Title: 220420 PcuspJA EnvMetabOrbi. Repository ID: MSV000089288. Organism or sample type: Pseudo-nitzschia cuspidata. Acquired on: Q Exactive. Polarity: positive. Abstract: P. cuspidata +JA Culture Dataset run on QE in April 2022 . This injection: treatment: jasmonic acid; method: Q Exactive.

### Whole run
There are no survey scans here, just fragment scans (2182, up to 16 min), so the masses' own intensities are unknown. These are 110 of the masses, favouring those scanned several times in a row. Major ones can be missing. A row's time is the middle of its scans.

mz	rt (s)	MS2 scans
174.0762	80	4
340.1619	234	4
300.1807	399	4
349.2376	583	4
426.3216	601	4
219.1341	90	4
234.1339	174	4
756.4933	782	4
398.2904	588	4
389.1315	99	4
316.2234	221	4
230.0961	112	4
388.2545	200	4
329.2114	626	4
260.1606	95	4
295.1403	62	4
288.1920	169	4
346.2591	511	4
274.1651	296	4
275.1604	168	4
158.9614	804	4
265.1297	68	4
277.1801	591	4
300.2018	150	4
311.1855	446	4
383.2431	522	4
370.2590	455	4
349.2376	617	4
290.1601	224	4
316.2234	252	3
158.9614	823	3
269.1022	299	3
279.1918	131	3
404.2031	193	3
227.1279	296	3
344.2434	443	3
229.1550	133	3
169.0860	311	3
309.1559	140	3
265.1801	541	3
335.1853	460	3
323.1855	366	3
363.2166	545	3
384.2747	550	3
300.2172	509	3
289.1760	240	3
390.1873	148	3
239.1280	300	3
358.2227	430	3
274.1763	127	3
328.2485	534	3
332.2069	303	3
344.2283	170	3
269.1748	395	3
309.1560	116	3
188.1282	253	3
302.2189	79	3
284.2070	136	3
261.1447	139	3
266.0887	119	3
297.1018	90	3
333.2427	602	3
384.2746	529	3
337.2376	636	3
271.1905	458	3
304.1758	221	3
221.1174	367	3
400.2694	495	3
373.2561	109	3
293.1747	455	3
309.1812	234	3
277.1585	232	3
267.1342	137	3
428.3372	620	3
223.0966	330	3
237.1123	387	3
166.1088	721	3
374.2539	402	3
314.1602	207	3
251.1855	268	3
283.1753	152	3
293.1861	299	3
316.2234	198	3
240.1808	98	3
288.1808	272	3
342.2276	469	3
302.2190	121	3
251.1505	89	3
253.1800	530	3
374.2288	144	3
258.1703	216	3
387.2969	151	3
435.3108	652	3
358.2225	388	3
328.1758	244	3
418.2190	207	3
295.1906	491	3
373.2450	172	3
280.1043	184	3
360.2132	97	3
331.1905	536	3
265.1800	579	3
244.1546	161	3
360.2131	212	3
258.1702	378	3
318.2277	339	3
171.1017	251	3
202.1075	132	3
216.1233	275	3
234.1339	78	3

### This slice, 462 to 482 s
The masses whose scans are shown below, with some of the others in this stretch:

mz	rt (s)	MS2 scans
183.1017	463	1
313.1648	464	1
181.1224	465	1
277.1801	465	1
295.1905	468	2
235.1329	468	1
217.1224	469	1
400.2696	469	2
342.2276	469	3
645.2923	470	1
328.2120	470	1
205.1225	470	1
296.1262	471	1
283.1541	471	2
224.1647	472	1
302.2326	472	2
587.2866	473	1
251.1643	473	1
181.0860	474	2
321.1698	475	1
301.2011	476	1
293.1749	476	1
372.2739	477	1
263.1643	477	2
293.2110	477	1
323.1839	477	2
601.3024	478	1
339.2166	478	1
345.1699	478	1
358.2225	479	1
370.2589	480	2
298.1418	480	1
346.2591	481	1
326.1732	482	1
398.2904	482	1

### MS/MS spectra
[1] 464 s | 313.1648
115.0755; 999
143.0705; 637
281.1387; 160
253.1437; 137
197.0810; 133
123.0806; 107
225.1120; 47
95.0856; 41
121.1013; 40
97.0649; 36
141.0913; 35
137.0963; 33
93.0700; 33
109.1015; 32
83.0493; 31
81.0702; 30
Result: Mass differences fit CH4O to 281.1387, C2H4O2 to 253.1437. C16H25O6+; most likely C16H24O6 as [M+H]+. No structure assigned. (p = 0.86)

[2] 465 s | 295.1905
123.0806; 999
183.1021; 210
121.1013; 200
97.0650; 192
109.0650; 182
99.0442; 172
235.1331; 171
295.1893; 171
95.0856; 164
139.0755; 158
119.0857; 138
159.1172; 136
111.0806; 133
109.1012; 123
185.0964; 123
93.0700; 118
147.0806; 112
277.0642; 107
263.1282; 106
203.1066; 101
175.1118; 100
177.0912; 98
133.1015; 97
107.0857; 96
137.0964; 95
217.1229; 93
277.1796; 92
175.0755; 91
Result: Ion formula C17H27O4+; adduct and structure open. (p = 1.00)

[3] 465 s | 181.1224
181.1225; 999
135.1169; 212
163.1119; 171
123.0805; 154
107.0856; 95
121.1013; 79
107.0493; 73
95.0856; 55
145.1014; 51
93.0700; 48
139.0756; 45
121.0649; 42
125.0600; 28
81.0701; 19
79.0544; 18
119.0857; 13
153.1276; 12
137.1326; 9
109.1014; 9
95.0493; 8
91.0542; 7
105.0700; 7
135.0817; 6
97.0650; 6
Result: [M+H]+ of Dihydroactinidiolide (C11H16O2); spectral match. CC1(C)CCCC2(C)OC(=O)C=C12. (Benzofurans)

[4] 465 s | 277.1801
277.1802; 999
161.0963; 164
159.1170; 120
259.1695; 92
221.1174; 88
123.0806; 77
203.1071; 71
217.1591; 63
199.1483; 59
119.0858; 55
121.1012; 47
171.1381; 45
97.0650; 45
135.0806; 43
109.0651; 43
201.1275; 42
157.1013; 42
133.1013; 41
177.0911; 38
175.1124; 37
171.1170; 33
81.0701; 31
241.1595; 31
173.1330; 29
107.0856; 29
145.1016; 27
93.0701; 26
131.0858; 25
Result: Ion formula C17H25O3+; adduct and structure open. (p = 1.00)

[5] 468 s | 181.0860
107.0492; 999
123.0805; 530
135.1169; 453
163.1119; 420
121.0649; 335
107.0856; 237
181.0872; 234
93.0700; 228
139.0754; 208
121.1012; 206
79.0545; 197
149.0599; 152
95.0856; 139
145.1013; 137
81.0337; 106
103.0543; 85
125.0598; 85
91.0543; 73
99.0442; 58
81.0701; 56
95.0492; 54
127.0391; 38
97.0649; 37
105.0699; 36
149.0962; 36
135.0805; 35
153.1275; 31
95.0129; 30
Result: Ion formula C10H13O3+; adduct and structure open. (p = 0.99)

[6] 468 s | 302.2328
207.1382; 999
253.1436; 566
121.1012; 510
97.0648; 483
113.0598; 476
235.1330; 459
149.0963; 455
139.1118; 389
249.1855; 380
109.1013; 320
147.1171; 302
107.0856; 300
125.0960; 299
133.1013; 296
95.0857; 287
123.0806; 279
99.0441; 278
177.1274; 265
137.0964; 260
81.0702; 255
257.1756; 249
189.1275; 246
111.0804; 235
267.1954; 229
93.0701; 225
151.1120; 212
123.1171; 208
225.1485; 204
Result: Mass differences fit H2O + NH3 to 267.1954, C2H7N to 257.1756. Best ion formula, uncertain: C16H32NO4+. (p = 0.75)

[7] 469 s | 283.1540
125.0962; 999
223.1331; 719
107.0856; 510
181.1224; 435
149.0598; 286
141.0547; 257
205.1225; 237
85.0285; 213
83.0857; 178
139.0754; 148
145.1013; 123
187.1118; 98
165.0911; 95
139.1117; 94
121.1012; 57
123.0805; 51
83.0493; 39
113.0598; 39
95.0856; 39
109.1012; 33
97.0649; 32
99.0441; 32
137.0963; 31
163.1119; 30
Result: Mass differences fit C2H4O2 to 223.1331. C15H23O5+; most likely C15H22O5 as [M+H]+. No structure assigned. (p = 0.89)

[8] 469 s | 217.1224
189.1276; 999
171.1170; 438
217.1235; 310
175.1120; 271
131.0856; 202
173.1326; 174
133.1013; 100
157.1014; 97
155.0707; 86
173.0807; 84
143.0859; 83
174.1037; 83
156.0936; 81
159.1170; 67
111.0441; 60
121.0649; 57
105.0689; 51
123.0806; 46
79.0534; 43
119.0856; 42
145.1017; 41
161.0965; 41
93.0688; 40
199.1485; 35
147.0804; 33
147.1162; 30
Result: Ion formula C14H17O2+; adduct and structure open. (p = 1.00)

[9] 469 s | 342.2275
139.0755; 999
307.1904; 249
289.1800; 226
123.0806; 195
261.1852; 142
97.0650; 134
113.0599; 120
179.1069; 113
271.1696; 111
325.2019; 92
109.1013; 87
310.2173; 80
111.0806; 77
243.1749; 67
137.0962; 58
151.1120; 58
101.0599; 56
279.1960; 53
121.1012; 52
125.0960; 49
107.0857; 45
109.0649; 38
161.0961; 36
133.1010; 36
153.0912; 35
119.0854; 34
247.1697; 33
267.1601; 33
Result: Ion formula C18H32NO5+; adduct and structure open. (p = 1.00)

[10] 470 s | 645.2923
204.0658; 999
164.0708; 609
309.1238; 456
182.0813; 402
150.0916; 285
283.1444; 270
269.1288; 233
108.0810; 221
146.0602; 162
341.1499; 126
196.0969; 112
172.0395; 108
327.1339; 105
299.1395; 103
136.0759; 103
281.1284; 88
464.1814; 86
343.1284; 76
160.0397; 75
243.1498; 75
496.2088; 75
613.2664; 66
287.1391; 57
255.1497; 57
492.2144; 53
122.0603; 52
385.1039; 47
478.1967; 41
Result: C35H41N4O8+; most likely C35H40N4O8 as [M+H]+. No structure assigned. (p = 0.98). Class: Tetrapyrroles and derivatives.
Structure candidates for C35H40N4O8 [M+H]+, most likely first: CCc1c(Cc2[nH]c3c(c2C)C(=O)C(C(=O)OC)C3c2[nH]c(CC3NC(=O)C(C4CO4)=C3C)c(C)c2CCC(=O)O)[nH]c(C=O)c1C (in silico): 0.13 | C=CC1=C(C)C(Cc2[nH]c(C3c4[nH]c(Cc5[nH]c(C=O)c(C)c5CCO)c(C)c4C(=O)C3C(=O)OC)c(CCC(=O)O)c2C)NC1=O: 0.09 | other: 0.78

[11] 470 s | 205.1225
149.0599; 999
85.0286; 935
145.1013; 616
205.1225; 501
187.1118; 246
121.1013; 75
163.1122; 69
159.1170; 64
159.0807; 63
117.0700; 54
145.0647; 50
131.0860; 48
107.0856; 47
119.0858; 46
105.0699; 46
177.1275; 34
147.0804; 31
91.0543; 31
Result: Ion formula C13H17O2+; adduct and structure open. (p = 1.00)

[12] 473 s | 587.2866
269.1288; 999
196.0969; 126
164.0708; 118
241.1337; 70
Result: Ion formula C33H39N4O6+; adduct and structure open. (p = 0.99) Class: Tetrapyrroles and derivatives.

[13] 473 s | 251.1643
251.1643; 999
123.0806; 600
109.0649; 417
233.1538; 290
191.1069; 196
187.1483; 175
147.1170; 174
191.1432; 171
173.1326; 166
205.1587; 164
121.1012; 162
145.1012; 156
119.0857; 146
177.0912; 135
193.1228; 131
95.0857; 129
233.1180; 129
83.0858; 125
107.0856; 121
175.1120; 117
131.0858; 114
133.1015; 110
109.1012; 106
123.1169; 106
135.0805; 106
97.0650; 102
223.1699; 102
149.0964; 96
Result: Ion formula C15H23O3+; adduct and structure open. (p = 1.00)

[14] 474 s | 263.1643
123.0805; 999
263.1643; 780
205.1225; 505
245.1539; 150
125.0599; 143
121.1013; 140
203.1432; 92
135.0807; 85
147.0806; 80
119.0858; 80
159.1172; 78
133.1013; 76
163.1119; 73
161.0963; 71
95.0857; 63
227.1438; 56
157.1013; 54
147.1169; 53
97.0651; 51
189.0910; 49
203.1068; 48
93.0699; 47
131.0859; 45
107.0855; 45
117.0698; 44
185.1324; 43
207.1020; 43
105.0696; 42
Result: Mass differences fit H2O to 245.1539. Ion formula C16H23O3+; adduct and structure open. A better scan would help confirm this. (p = 0.98)

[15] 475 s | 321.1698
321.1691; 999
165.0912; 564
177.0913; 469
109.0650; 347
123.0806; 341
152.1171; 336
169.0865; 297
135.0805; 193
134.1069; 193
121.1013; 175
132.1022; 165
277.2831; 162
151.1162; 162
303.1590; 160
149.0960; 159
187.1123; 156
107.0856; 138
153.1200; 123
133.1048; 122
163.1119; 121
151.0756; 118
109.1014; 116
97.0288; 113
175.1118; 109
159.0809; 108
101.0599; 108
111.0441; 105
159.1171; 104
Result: Ion formula C18H25O5+; adduct and structure open. (p = 0.97)

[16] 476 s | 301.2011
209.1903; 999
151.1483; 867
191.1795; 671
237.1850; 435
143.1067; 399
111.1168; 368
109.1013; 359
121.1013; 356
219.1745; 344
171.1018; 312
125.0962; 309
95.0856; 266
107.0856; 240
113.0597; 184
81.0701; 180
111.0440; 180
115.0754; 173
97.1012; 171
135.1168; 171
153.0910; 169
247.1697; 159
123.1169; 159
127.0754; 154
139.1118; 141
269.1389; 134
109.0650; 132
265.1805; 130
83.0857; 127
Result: C16H29O5+; most likely C16H28O5 as [M+H]+. No structure assigned. (p = 0.87)

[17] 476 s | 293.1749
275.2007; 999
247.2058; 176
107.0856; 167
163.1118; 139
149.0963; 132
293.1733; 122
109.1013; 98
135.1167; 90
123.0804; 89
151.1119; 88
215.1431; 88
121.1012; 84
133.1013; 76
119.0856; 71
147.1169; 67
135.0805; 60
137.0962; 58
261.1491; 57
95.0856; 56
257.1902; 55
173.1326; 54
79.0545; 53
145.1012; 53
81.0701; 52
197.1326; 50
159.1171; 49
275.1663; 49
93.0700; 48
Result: Ion formula C17H25O4+; adduct and structure open. Some main peaks are unassigned, so the spectrum may be mixed.

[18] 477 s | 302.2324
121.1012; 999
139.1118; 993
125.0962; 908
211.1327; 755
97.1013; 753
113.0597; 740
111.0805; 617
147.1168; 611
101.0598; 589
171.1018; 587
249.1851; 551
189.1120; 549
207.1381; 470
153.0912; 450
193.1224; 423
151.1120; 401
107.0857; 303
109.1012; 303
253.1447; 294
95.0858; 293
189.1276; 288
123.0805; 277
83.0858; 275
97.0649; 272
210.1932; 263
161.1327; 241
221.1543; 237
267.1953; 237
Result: Mass differences fit H2O + NH3 to 267.1953. Best ion formula, uncertain: C16H32NO4+. (p = 0.79)

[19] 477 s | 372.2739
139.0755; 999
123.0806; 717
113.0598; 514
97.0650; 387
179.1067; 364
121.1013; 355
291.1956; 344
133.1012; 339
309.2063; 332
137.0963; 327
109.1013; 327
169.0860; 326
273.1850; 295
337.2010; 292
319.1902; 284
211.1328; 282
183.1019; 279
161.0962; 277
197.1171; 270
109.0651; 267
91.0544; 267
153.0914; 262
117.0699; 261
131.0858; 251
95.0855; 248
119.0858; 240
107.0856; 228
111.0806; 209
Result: Low-mass fragments fit 169.0860 C9H13O3+, 139.0755 C8H11O2+, 113.0598 C6H9O2+, 109.1013 C8H13+, 97.0650 C6H9O+. Tentative formulas, best first: C20H38NO5+ 0.41. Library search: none.

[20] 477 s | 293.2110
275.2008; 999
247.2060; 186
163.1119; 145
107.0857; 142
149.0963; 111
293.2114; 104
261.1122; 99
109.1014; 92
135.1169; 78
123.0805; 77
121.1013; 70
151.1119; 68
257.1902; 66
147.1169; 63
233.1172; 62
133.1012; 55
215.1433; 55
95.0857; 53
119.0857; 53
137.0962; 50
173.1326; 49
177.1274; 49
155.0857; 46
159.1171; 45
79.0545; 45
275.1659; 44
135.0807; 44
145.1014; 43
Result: Ion formula C18H29O3+; adduct and structure open. (p = 1.00)

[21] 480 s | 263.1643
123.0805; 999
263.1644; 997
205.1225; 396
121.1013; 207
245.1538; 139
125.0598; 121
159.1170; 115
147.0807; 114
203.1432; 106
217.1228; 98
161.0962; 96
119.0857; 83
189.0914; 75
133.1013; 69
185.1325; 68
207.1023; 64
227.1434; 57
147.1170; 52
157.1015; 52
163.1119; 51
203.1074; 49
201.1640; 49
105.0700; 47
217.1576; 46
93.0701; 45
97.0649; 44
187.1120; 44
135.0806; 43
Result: Ion formula C16H23O3+; adduct and structure open. (p = 1.00)

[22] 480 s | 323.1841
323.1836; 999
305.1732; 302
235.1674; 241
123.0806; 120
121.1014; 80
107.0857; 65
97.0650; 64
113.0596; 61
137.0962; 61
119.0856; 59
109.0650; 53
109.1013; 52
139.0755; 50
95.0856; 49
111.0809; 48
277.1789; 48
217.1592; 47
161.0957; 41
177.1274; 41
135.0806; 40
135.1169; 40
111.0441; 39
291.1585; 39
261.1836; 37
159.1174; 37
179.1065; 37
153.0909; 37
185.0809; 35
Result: Elutes with scan 16, and the two masses fit one molecule, C16H28O5, as [M+H]+ there and [M+Na]+ here. That would make the ion C16H28NaO5+.

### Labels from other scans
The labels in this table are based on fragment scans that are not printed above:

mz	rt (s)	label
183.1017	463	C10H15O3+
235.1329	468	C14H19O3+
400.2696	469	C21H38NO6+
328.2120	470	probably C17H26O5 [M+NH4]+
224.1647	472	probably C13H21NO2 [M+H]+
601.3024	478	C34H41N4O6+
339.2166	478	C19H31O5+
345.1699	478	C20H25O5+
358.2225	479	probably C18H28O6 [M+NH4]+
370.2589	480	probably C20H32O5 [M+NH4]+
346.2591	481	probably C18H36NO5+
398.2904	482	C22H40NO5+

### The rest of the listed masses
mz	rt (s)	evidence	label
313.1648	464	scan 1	probably C16H24O6 [M+H]+
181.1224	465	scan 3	putatively Dihydroactinidiolide, C11H16O2 [M+H]+
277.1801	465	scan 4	C17H25O3+
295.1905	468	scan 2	C17H27O4+
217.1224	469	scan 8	C14H17O2+
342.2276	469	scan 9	C18H32NO5+
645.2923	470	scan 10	probably C35H40N4O8 [M+H]+
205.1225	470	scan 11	C13H17O2+
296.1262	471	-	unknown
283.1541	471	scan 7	probably C15H22O5 [M+H]+
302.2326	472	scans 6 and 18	tentatively C16H32NO4+
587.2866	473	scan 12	C33H39N4O6+
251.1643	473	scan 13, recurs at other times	C15H23O3+ (perhaps background, or a peak's tail)
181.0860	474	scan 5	C10H13O3+
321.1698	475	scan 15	C18H25O5+
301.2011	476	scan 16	probably C16H28O5 [M+H]+
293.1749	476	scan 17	probably C17H25O4+ (the spectrum may be mixed)
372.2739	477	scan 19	unknown
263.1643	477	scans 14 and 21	probably C16H23O3+
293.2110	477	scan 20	C18H29O3+
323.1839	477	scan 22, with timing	probably [M+Na]+ of the molecule that gives 301.2011 (C16H28O5)
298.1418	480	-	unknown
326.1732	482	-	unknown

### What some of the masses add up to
- At 476 s, 2 masses probably come from one molecule, C16H28O5: 301.2011 [M+H]+ and 323.1839 [M+Na]+.